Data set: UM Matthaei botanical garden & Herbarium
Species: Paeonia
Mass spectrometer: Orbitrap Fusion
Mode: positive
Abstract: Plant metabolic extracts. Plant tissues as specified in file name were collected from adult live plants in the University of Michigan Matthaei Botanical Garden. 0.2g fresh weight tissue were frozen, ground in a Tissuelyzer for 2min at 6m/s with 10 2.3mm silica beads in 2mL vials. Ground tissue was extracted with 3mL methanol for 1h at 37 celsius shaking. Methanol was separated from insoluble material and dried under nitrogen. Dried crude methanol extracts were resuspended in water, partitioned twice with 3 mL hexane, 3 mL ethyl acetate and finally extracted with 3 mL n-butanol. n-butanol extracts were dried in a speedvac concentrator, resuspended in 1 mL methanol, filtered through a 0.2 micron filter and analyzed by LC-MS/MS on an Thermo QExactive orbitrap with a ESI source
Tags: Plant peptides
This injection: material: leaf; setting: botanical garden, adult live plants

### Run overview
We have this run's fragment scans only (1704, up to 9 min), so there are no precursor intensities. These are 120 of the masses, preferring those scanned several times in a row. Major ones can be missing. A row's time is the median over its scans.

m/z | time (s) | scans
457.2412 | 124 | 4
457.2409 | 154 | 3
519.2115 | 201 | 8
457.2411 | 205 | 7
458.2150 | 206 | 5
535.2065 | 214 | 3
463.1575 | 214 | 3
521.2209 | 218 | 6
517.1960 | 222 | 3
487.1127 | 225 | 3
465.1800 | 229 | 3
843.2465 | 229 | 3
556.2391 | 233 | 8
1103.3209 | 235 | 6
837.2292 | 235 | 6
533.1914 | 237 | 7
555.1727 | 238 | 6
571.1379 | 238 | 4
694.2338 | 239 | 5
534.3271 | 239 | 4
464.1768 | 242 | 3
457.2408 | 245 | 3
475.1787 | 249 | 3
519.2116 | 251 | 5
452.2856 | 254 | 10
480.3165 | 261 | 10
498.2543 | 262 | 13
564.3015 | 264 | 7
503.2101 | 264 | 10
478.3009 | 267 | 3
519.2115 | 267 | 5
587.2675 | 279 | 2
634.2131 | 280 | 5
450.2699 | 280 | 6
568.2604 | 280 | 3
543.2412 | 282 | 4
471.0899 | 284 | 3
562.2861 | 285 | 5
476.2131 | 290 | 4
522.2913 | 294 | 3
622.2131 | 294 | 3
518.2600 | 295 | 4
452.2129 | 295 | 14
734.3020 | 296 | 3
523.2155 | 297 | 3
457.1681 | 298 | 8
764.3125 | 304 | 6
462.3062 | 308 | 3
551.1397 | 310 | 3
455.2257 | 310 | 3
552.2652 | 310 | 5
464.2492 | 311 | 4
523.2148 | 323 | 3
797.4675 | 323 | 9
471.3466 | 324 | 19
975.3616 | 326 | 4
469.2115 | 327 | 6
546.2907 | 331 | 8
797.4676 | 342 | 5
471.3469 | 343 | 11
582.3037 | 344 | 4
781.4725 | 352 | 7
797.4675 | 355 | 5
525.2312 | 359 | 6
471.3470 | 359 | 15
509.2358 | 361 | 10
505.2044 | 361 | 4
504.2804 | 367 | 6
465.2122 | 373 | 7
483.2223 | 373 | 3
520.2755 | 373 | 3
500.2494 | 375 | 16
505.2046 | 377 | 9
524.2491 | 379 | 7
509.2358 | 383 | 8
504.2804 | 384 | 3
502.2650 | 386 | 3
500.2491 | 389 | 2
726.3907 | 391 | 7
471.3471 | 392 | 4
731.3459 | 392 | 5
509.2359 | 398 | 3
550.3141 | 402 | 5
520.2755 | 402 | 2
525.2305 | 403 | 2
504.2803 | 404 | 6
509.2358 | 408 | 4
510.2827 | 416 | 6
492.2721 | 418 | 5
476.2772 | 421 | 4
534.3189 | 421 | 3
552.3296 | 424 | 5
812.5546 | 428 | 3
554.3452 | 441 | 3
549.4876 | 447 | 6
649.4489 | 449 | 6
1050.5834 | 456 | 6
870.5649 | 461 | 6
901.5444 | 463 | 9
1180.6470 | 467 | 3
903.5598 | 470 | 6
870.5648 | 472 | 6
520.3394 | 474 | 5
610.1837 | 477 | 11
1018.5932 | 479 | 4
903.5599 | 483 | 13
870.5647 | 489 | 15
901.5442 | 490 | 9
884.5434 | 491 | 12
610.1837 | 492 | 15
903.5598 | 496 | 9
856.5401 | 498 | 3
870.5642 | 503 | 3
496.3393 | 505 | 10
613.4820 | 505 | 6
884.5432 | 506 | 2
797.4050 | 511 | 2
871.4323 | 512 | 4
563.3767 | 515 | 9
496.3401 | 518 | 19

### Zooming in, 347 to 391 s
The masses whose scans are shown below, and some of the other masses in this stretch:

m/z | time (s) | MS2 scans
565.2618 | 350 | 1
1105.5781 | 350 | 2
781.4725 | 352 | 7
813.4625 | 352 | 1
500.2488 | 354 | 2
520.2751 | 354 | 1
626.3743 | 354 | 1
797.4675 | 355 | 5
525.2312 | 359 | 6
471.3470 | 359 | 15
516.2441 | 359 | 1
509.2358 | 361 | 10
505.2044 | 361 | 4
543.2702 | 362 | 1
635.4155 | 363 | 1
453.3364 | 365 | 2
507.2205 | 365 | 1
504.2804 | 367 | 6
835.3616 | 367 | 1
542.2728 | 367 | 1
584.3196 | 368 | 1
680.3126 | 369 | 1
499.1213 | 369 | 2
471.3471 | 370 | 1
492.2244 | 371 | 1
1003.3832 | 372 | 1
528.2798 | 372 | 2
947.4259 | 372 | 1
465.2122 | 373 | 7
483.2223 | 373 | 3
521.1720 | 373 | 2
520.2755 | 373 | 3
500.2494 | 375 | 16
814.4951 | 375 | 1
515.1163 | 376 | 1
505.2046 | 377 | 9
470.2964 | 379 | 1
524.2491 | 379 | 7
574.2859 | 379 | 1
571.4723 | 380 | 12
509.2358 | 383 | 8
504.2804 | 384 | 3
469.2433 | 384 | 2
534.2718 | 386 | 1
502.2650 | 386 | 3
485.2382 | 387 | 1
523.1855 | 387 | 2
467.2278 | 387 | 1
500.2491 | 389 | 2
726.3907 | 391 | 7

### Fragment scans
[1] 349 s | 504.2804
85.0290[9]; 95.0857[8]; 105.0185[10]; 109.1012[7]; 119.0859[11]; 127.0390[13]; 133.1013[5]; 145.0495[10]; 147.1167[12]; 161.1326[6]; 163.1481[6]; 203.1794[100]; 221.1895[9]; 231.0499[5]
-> Ion C24H42NO10+, likely [M+NH4]+ of C24H38O10; structure open. Confidence 0.98. Likely class: Prenol lipids.
Peak assignments: 85.0290: C4H5O2+ | 95.0857: C7H11+ | 105.0185: C3H5O4+ | 109.1012: C8H13+ | 119.0859: C9H11+ | 127.0390: C6H7O3+ | 133.1013: C10H13+ | 145.0495: C6H9O4+ | 147.1167: C11H15+ | 161.1326: C12H17+ | 163.1481: C12H19+ | 203.1794: C15H23+ | 221.1895: C15H25O+ | 231.0499: C9H11O7+

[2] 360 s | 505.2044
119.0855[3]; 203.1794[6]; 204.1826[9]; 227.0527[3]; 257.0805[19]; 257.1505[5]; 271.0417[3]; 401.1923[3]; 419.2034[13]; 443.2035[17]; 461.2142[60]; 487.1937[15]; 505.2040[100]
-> Ion C24H34NaO10+, likely [M+Na]+ of C24H34O10; structure open. Confidence 0.89. Likely class: Prenol lipids.
Peak assignments: 119.0855: C9H11+ | 203.1794: C15H23+ | 227.0527: C8H12NaO6+ | 257.0805: C15H13O4+ | 257.1505: C15H22NaO2+ | 419.2034: C21H32NaO7+ (loss of C3H2O3) | 443.2035: C23H32NaO7+ (loss of CH2O3) | 461.2142: C23H34NaO8+ (loss of CO2) | 487.1937: C24H32NaO9+ (loss of H2O) | 505.2040: C24H34NaO10+ precursor

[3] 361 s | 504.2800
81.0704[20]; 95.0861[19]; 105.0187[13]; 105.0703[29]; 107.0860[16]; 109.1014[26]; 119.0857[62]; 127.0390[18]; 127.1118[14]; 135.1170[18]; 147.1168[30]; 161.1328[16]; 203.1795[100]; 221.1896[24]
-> Ion C24H42NO10+, likely [M+NH4]+ of C24H38O10; structure open. Confidence 0.98.
Peak assignments: 81.0704: C6H9+ | 95.0861: C7H11+ | 105.0187: C3H5O4+ | 105.0703: C8H9+ | 107.0860: C8H11+ | 109.1014: C8H13+ | 119.0857: C9H11+ | 127.0390: C6H7O3+ | 127.1118: C8H15O+ | 135.1170: C10H15+ | 147.1168: C11H15+ | 161.1328: C12H17+ | 203.1795: C15H23+ | 221.1896: C15H25O+

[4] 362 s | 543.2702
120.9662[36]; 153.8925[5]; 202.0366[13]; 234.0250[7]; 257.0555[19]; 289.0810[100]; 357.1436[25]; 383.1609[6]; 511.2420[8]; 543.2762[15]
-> Best ion formula, uncertain: C29H39N2O8+. This ion alone may not settle the call.

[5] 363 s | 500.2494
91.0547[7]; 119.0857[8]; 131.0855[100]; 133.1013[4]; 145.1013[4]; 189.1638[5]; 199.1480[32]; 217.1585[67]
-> Ion C24H38NO10+, likely [M+NH4]+ of C24H34O10; structure open. Confidence 0.98.
Peak assignments: 91.0547: C7H7+ | 119.0857: C9H11+ | 131.0855: C10H11+ | 133.1013: C10H13+ | 145.1013: C11H13+ | 189.1638: C14H21+ | 199.1480: C15H19+ | 217.1585: C15H21O+

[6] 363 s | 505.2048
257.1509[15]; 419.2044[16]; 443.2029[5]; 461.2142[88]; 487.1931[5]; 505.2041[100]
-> Ion C24H34NaO10+, likely [M+Na]+ of C24H34O10; structure open. Confidence 0.97.
Peak assignments: 257.1509: C15H22NaO2+ | 419.2044: C21H32NaO7+ (loss of C3H2O3) | 461.2142: C23H34NaO8+ (loss of CO2) | 487.1931: C24H32NaO9+ (loss of H2O) | 505.2041: C24H34NaO10+ precursor

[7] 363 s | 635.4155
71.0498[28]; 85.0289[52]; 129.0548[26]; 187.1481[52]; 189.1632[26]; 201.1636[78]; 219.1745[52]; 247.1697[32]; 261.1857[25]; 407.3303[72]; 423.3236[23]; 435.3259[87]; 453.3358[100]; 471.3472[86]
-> Ion C36H59O9+, likely [M+H]+ of C36H58O9; structure open. Confidence 0.97. Likely class: Prenol lipids.
Ranked candidates for C36H58O9 [M+H]+: CC1OC(OC2C(O)CC3(C)C(CCC4(C)C3CC=C3C5CC(C)(C)CCC5(C(=O)O)CCC34C)C2(C)CO)C(O)C(O)C1O (in silico) 11% | not listed 89%
Peak assignments: 71.0498: C4H7O+ | 85.0289: C4H5O2+ | 129.0548: C6H9O3+ | 187.1481: C14H19+ | 189.1632: C14H21+ | 201.1636: C15H21+ | 219.1745: C15H23O+ | 247.1697: C16H23O2+ | 261.1857: C17H25O2+ | 407.3303: C29H43O+ | 453.3358: C30H45O3+ | 471.3472: C30H47O4+

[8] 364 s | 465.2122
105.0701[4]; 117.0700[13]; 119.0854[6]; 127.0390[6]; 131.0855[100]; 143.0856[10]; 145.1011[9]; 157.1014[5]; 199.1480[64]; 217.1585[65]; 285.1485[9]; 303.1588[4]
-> Best ion formula, uncertain: C24H33O9+. This ion alone may not settle the call. Confidence 0.76.
Peak assignments: 105.0701: C8H9+ | 117.0700: C9H9+ | 119.0854: C9H11+ | 127.0390: C6H7O3+ | 131.0855: C10H11+ | 143.0856: C11H11+ | 145.1011: C11H13+ | 157.1014: C12H13+ | 199.1480: C15H19+ | 217.1585: C15H21O+ | 285.1485: C18H21O3+ | 303.1588: C18H23O4+

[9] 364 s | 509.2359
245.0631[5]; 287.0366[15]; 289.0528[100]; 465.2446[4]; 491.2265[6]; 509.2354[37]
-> Ion C24H38NaO10+, likely [M+Na]+ of C24H38O10; structure open. Confidence 0.99.
Peak assignments: 245.0631: C8H14NaO7+ | 289.0528: C9H14NaO9+ | 491.2265: C24H36NaO9+ (loss of H2O) | 509.2354: C24H38NaO10+ precursor

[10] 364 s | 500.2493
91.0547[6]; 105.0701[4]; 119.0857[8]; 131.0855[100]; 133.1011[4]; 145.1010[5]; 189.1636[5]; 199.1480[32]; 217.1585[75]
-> Ion C24H38NO10+, likely [M+NH4]+ of C24H34O10; structure open. Confidence 0.98.
Peak assignments: 91.0547: C7H7+ | 105.0701: C8H9+ | 119.0857: C9H11+ | 131.0855: C10H11+ | 133.1011: C10H13+ | 145.1010: C11H13+ | 189.1636: C14H21+ | 199.1480: C15H19+ | 217.1585: C15H21O+

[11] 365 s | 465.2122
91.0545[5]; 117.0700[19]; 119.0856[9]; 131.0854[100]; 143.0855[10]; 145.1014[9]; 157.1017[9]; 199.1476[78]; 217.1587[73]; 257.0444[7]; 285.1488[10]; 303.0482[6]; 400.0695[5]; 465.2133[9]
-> Best ion formula, uncertain: C24H33O9+. This ion alone may not settle the call. Confidence 0.52.
Peak assignments: 91.0545: C7H7+ | 117.0700: C9H9+ | 119.0856: C9H11+ | 131.0854: C10H11+ | 143.0855: C11H11+ | 145.1014: C11H13+ | 157.1017: C12H13+ | 199.1476: C15H19+ | 217.1587: C15H21O+ | 285.1488: C18H21O3+ | 465.2133: C24H33O9+ precursor

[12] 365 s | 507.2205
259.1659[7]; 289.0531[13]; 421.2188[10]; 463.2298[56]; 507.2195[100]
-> Ion C24H36NaO10+, likely [M+Na]+ of C24H36O10; structure open. Confidence 0.83.
Peak assignments: 289.0531: C9H14NaO9+ | 421.2188: C21H34NaO7+ (loss of C3H2O3) | 463.2298: C23H36NaO8+ (loss of CO2) | 507.2195: C24H36NaO10+ precursor

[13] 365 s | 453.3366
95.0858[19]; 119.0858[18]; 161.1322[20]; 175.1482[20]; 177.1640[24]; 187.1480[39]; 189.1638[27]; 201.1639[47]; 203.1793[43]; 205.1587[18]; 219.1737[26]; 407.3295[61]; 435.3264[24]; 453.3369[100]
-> Ion formula C30H45O3+; adduct and structure open. Confidence 1.00.
Peak assignments: 95.0858: C7H11+ | 119.0858: C9H11+ | 161.1322: C12H17+ | 175.1482: C13H19+ | 177.1640: C13H21+ | 187.1480: C14H19+ | 189.1638: C14H21+ | 201.1639: C15H21+ | 203.1793: C15H23+ | 205.1587: C14H21O+ | 219.1737: C15H23O+ | 435.3264: C30H43O2+ (loss of H2O) | 453.3369: C30H45O3+ precursor

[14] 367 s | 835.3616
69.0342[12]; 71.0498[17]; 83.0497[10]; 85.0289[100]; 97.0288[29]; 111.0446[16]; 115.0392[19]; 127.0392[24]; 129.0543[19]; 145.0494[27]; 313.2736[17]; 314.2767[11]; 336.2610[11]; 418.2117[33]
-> Low-mass fragments fit 145.0494 C6H9O4+, 129.0543 C6H9O3+, 127.0392 C6H7O3+, 115.0392 C5H7O3+, 111.0446 C6H7O2+, 97.0288 C5H5O2+, 85.0289 C4H5O2+, 83.0497 C5H7O+.

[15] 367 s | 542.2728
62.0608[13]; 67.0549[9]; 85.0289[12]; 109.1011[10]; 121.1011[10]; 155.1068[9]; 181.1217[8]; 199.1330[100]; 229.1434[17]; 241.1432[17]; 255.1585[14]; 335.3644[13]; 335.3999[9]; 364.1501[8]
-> Best ion formula, uncertain: C28H41NNaO8+. This ion alone may not settle the call. Confidence 0.57.
Peak assignments: 62.0608: C2H8NO+ | 67.0549: C5H7+ | 85.0289: C4H5O2+ | 109.1011: C8H13+ | 121.1011: C9H13+ | 155.1068: C9H15O2+ | 181.1217: C11H17O2+ | 199.1330: C11H19O3+ | 229.1434: C12H21O4+ | 241.1432: C13H21O4+ | 255.1585: C14H23O4+

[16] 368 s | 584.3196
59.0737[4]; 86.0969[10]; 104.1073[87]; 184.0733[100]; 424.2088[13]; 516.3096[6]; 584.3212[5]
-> Candidate ion formulas, none certain: C31H47NNaO8+ 0.21. Low-mass fragments fit 104.1073 C5H14NO+, 86.0969 C5H12N+.

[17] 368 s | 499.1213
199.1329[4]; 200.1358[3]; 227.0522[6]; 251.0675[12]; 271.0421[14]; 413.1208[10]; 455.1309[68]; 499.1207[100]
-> Ion C23H24NaO11+, likely [M+Na]+ of C23H24O11; structure open. Confidence 0.99.
Ranked candidates for C23H24O11 [M+Na]+: O=C(O)CC(=O)OCC1OC(Oc2ccccc2COC(=O)c2ccccc2)C(O)C(O)C1O (in silico) 20% | not listed 80%
Peak assignments: 199.1329: C11H19O3+ | 227.0522: C8H12NaO6+ | 251.0675: C14H12NaO3+ | 271.0421: C9H12NaO8+ | 413.1208: C20H22NaO8+ (loss of C3H2O3) | 455.1309: C22H24NaO9+ (loss of CO2) | 499.1207: C23H24NaO11+ precursor

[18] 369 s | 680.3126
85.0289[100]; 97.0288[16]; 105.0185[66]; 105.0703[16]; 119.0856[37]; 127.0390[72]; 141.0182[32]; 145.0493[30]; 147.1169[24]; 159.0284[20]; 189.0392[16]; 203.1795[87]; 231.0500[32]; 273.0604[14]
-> Ion C30H50NO16+, likely [M+NH4]+ of C30H46O16; structure open. Confidence 0.82.
Peak assignments: 85.0289: C4H5O2+ | 97.0288: C5H5O2+ | 105.0185: C3H5O4+ | 105.0703: C8H9+ | 119.0856: C9H11+ | 127.0390: C6H7O3+ | 141.0182: C6H5O4+ | 145.0493: C6H9O4+ | 147.1169: C11H15+ | 159.0284: C6H7O5+ | 189.0392: C7H9O6+ | 203.1795: C15H23+ | 231.0500: C9H11O7+ | 273.0604: C11H13O8+

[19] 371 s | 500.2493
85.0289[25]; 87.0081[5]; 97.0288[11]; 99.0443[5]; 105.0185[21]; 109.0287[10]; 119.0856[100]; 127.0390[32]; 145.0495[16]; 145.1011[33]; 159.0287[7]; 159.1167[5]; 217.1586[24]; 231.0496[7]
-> Ion C24H38NO10+, likely [M+NH4]+ of C24H34O10; structure open. Confidence 0.89.
Peak assignments: 85.0289: C4H5O2+ | 87.0081: C3H3O3+ | 97.0288: C5H5O2+ | 99.0443: C5H7O2+ | 105.0185: C3H5O4+ | 109.0287: C6H5O2+ | 119.0856: C9H11+ | 127.0390: C6H7O3+ | 145.0495: C6H9O4+ | 145.1011: C11H13+ | 159.0287: C6H7O5+ | 159.1167: C12H15+ | 217.1586: C15H21O+ | 231.0496: C9H11O7+

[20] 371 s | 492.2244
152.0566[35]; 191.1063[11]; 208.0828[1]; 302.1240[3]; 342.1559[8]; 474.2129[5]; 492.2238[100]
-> Ion C26H30N5O5+, likely [M+H]+ of C26H29N5O5; structure open. Confidence 0.84. Likely class: Imidazopyrimidines.
Peak assignments: 152.0566: C5H6N5O+ | 191.1063: C12H15O2+ | 208.0828: C8H10N5O2+ | 342.1559: C17H20N5O3+ | 474.2129: C26H28N5O4+ (loss of H2O) | 492.2238: C26H30N5O5+ precursor

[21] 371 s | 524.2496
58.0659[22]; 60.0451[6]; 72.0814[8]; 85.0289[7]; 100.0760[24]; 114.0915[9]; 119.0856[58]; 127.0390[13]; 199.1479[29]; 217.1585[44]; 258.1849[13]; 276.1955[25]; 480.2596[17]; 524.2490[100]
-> Best ion formula, uncertain: C26H38NO10+. Confidence 0.65.
Peak assignments: 58.0659: C3H8N+ | 60.0451: C2H6NO+ | 72.0814: C4H10N+ | 85.0289: C4H5O2+ | 100.0760: C5H10NO+ | 114.0915: C6H12NO+ | 119.0856: C9H11+ | 127.0390: C6H7O3+ | 199.1479: C15H19+ | 217.1585: C15H21O+ | 258.1849: C17H24NO+ | 276.1955: C17H26NO2+ | 480.2596: C25H38NO8+ (loss of CO2) | 524.2490: C26H38NO10+ precursor

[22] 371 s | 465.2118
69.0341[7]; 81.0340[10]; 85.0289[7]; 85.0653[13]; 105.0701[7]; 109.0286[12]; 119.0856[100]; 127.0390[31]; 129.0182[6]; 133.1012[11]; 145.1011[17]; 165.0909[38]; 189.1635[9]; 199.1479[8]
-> Best ion formula, uncertain: C24H33O9+. This ion alone may not settle the call. Confidence 0.88.
Peak assignments: 69.0341: C4H5O+ | 81.0340: C5H5O+ | 85.0289: C4H5O2+ | 85.0653: C5H9O+ | 105.0701: C8H9+ | 109.0286: C6H5O2+ | 119.0856: C9H11+ | 127.0390: C6H7O3+ | 129.0182: C5H5O4+ | 133.1012: C10H13+ | 145.1011: C11H13+ | 165.0909: C10H13O2+ | 189.1635: C14H21+ | 199.1479: C15H19+

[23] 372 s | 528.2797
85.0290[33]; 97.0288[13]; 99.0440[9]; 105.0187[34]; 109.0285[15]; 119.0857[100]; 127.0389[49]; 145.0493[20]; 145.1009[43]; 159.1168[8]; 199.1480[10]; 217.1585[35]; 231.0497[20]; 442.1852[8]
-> Ion C26H42NO10+, likely [M+NH4]+ of C26H38O10; structure open. Confidence 0.85.
Peak assignments: 85.0290: C4H5O2+ | 97.0288: C5H5O2+ | 99.0440: C5H7O2+ | 105.0187: C3H5O4+ | 109.0285: C6H5O2+ | 119.0857: C9H11+ | 127.0389: C6H7O3+ | 145.0493: C6H9O4+ | 145.1009: C11H13+ | 159.1168: C12H15+ | 199.1480: C15H19+ | 217.1585: C15H21O+ | 231.0497: C9H11O7+

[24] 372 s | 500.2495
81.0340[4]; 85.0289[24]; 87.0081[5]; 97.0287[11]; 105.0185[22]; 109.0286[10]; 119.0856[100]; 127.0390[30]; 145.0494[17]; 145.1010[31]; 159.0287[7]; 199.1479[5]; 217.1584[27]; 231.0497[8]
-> Ion C24H38NO10+, likely [M+NH4]+ of C24H34O10; structure open. Confidence 0.89.
Peak assignments: 81.0340: C5H5O+ | 85.0289: C4H5O2+ | 87.0081: C3H3O3+ | 97.0287: C5H5O2+ | 105.0185: C3H5O4+ | 109.0286: C6H5O2+ | 119.0856: C9H11+ | 127.0390: C6H7O3+ | 145.0494: C6H9O4+ | 145.1010: C11H13+ | 159.0287: C6H7O5+ | 199.1479: C15H19+ | 217.1584: C15H21O+ | 231.0497: C9H11O7+

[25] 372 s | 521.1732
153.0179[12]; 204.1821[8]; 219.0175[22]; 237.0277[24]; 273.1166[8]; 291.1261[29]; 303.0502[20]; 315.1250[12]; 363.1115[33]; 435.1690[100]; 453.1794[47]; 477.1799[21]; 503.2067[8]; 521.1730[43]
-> Unknown.

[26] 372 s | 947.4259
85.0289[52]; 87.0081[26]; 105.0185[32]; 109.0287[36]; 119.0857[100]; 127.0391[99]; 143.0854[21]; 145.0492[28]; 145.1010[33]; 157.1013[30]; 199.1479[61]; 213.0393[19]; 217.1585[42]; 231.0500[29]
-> Low-mass fragments fit 157.1013 C12H13+, 145.1010 C11H13+, 143.0854 C11H11+, 127.0391 C6H7O3+, 119.0857 C9H11+, 109.0287 C6H5O2+, 105.0185 C3H5O4+, 87.0081 C3H3O3+, 85.0289 C4H5O2+.

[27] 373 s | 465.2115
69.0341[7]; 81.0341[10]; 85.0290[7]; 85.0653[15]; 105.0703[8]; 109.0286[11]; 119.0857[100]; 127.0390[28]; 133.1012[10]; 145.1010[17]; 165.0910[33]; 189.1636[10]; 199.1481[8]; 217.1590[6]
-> Best ion formula, uncertain: C24H33O9+. This ion alone may not settle the call. Confidence 0.88.
Peak assignments: 69.0341: C4H5O+ | 81.0341: C5H5O+ | 85.0290: C4H5O2+ | 85.0653: C5H9O+ | 105.0703: C8H9+ | 109.0286: C6H5O2+ | 119.0857: C9H11+ | 127.0390: C6H7O3+ | 133.1012: C10H13+ | 145.1010: C11H13+ | 165.0910: C10H13O2+ | 189.1636: C14H21+ | 199.1481: C15H19+ | 217.1590: C15H21O+

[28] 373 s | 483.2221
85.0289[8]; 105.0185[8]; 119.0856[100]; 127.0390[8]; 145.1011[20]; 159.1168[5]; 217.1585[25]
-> Appears at about the same time as scan 5, and together they fit one molecule, C24H34O10, as [M+NH4]+ there and [M+H]+ here. So this ion is probably C24H35O10+.
Peak assignments: 85.0289: C4H5O2+ | 105.0185: C3H5O4+ | 119.0856: C9H11+ | 127.0390: C6H7O3+ | 145.1011: C11H13+ | 159.1168: C12H15+ | 217.1585: C15H21O+

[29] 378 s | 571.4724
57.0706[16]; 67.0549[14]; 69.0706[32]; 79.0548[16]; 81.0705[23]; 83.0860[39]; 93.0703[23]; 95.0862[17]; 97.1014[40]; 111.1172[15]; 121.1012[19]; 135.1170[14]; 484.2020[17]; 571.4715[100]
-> Best ion formula, uncertain: C37H63O4+.
Peak assignments: 57.0706: C4H9+ | 67.0549: C5H7+ | 69.0706: C5H9+ | 79.0548: C6H7+ | 81.0705: C6H9+ | 83.0860: C6H11+ | 93.0703: C7H9+ | 95.0862: C7H11+ | 97.1014: C7H13+ | 111.1172: C8H15+ | 121.1012: C9H13+ | 135.1170: C10H15+ | 571.4715: C37H63O4+ precursor

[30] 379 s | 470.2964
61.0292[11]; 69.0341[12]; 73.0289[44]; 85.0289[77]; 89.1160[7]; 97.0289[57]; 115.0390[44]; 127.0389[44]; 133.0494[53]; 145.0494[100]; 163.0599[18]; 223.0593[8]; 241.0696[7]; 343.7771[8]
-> Ion C21H44NO10+, likely [M+NH4]+ of C21H40O10; structure open. Confidence 0.83.
Peak assignments: 61.0292: C2H5O2+ | 69.0341: C4H5O+ | 73.0289: C3H5O2+ | 85.0289: C4H5O2+ | 97.0289: C5H5O2+ | 115.0390: C5H7O3+ | 127.0389: C6H7O3+ | 133.0494: C5H9O4+ | 145.0494: C6H9O4+ | 163.0599: C6H11O5+ | 223.0593: C11H11O5+

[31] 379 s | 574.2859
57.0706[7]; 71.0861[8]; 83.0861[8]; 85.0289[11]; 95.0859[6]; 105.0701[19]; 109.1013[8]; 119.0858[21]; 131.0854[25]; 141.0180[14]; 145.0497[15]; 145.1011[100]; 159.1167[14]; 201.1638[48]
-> Ion C27H44NO12+, likely [M+NH4]+ of C27H40O12; structure open. Confidence 0.98.
Peak assignments: 57.0706: C4H9+ | 71.0861: C5H11+ | 83.0861: C6H11+ | 85.0289: C4H5O2+ | 95.0859: C7H11+ | 105.0701: C8H9+ | 109.1013: C8H13+ | 119.0858: C9H11+ | 131.0854: C10H11+ | 141.0180: C6H5O4+ | 145.0497: C6H9O4+ | 145.1011: C11H13+ | 159.1167: C12H15+ | 201.1638: C15H21+

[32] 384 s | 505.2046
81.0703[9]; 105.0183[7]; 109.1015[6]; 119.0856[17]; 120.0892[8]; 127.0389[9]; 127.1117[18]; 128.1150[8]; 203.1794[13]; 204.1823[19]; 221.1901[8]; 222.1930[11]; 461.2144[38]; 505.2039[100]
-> This mass peaks at the same time as that of scan 5, and together they fit one molecule, C24H34O10, as [M+NH4]+ there and [M+Na]+ here. That would make the ion C24H34NaO10+.
Peak assignments: 81.0703: C6H9+ | 105.0183: C3H5O4+ | 109.1015: C8H13+ | 119.0856: C9H11+ | 127.0389: C6H7O3+ | 127.1117: C8H15O+ | 203.1794: C15H23+ | 221.1901: C15H25O+ | 461.2144: C23H34NaO8+ (loss of CO2) | 505.2039: C24H34NaO10+ precursor

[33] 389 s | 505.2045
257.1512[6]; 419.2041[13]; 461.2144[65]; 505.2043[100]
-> This mass peaks at the same time as that of scan 5, and the two masses fit one molecule, C24H34O10, as [M+NH4]+ there and [M+Na]+ here. The ion is then C24H34NaO10+.
Peak assignments: 257.1512: C15H22NaO2+ | 419.2041: C21H32NaO7+ (loss of C3H2O3) | 461.2144: C23H34NaO8+ (loss of CO2) | 505.2043: C24H34NaO10+ precursor

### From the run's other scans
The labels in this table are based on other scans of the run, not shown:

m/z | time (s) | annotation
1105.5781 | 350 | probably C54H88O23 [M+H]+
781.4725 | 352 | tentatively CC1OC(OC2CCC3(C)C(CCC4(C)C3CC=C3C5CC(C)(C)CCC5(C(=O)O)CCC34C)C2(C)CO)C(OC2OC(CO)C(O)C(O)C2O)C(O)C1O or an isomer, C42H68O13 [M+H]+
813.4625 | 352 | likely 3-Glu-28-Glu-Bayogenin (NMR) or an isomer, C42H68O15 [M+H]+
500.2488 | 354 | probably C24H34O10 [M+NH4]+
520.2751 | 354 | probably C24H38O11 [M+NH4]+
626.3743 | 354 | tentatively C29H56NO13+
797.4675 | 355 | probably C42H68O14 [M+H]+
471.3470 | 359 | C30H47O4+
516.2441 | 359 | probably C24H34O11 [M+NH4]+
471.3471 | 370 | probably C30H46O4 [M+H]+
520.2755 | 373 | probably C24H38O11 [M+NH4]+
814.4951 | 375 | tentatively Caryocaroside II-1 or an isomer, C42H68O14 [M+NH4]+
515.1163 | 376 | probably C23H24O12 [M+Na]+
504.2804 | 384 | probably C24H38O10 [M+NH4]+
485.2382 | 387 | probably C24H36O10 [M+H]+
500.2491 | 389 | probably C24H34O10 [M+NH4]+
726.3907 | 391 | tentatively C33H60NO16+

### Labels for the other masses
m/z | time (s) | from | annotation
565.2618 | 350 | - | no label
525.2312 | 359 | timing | probably [M+Na]+ of the molecule that gives 520.2751 (C24H38O11)
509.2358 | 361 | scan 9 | probably C24H38O10 [M+Na]+
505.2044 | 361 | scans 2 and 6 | probably C24H34O10 [M+Na]+
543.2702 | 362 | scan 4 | tentatively C29H39N2O8+
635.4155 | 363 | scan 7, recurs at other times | probably C36H58O9 [M+H]+ (perhaps background, or a peak's tail)
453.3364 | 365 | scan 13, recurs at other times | C30H45O3+ (perhaps background, or a peak's tail)
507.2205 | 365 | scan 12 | probably C24H36O10 [M+Na]+
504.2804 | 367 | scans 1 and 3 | probably C24H38O10 [M+NH4]+
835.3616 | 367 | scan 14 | no label
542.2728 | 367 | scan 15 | tentatively C28H41NNaO8+
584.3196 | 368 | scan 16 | no label
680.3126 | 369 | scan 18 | probably C30H46O16 [M+NH4]+
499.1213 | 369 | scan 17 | probably C23H24O11 [M+Na]+
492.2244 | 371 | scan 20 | probably C26H29N5O5 [M+H]+
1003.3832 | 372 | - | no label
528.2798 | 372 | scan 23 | probably C26H38O10 [M+NH4]+
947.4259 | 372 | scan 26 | no label
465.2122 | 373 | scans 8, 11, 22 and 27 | tentatively C24H33O9+
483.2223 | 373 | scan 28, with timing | probably [M+H]+ of the molecule that gives 500.2494 (C24H34O10)
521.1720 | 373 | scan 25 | no label
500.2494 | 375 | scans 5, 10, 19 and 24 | probably C24H34O10 [M+NH4]+
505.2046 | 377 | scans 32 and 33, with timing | probably [M+Na]+ of the molecule that gives 500.2494 (C24H34O10)
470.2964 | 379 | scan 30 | probably C21H40O10 [M+NH4]+
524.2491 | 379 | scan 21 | tentatively C26H38NO10+
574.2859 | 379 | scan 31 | probably C27H40O12 [M+NH4]+
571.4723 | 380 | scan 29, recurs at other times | tentatively C37H63O4+ (perhaps background, or a peak's tail)
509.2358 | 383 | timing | probably [M+Na]+ of the molecule that gives 504.2804 (C24H38O10)
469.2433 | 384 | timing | probably [M+H-H2O]+ of the molecule that gives 504.2804 (C24H38O10)
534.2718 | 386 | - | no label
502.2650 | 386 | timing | probably [M+NH4]+ of the molecule that gives 485.2382 (C24H36O10)
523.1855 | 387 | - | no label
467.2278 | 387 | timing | probably [M+H-H2O]+ of the molecule that gives 485.2382 (C24H36O10)

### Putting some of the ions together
- At 354 s, 2 masses probably come from one molecule, C24H38O11: 520.2751 [M+NH4]+ and 525.2312 [M+Na]+.
- At 375 s, 3 masses probably come from one molecule, C24H34O10: 500.2494 [M+NH4]+, 483.2223 [M+H]+ and 505.2046 [M+Na]+.
- At 384 s, 3 masses probably come from one molecule, C24H38O10: 504.2804 [M+NH4]+, 509.2358 [M+Na]+ and 469.2433 [M+H-H2O]+.
- At 387 s, 3 masses probably come from one molecule, C24H36O10: 485.2382 [M+H]+, 502.2650 [M+NH4]+ and 467.2278 [M+H-H2O]+.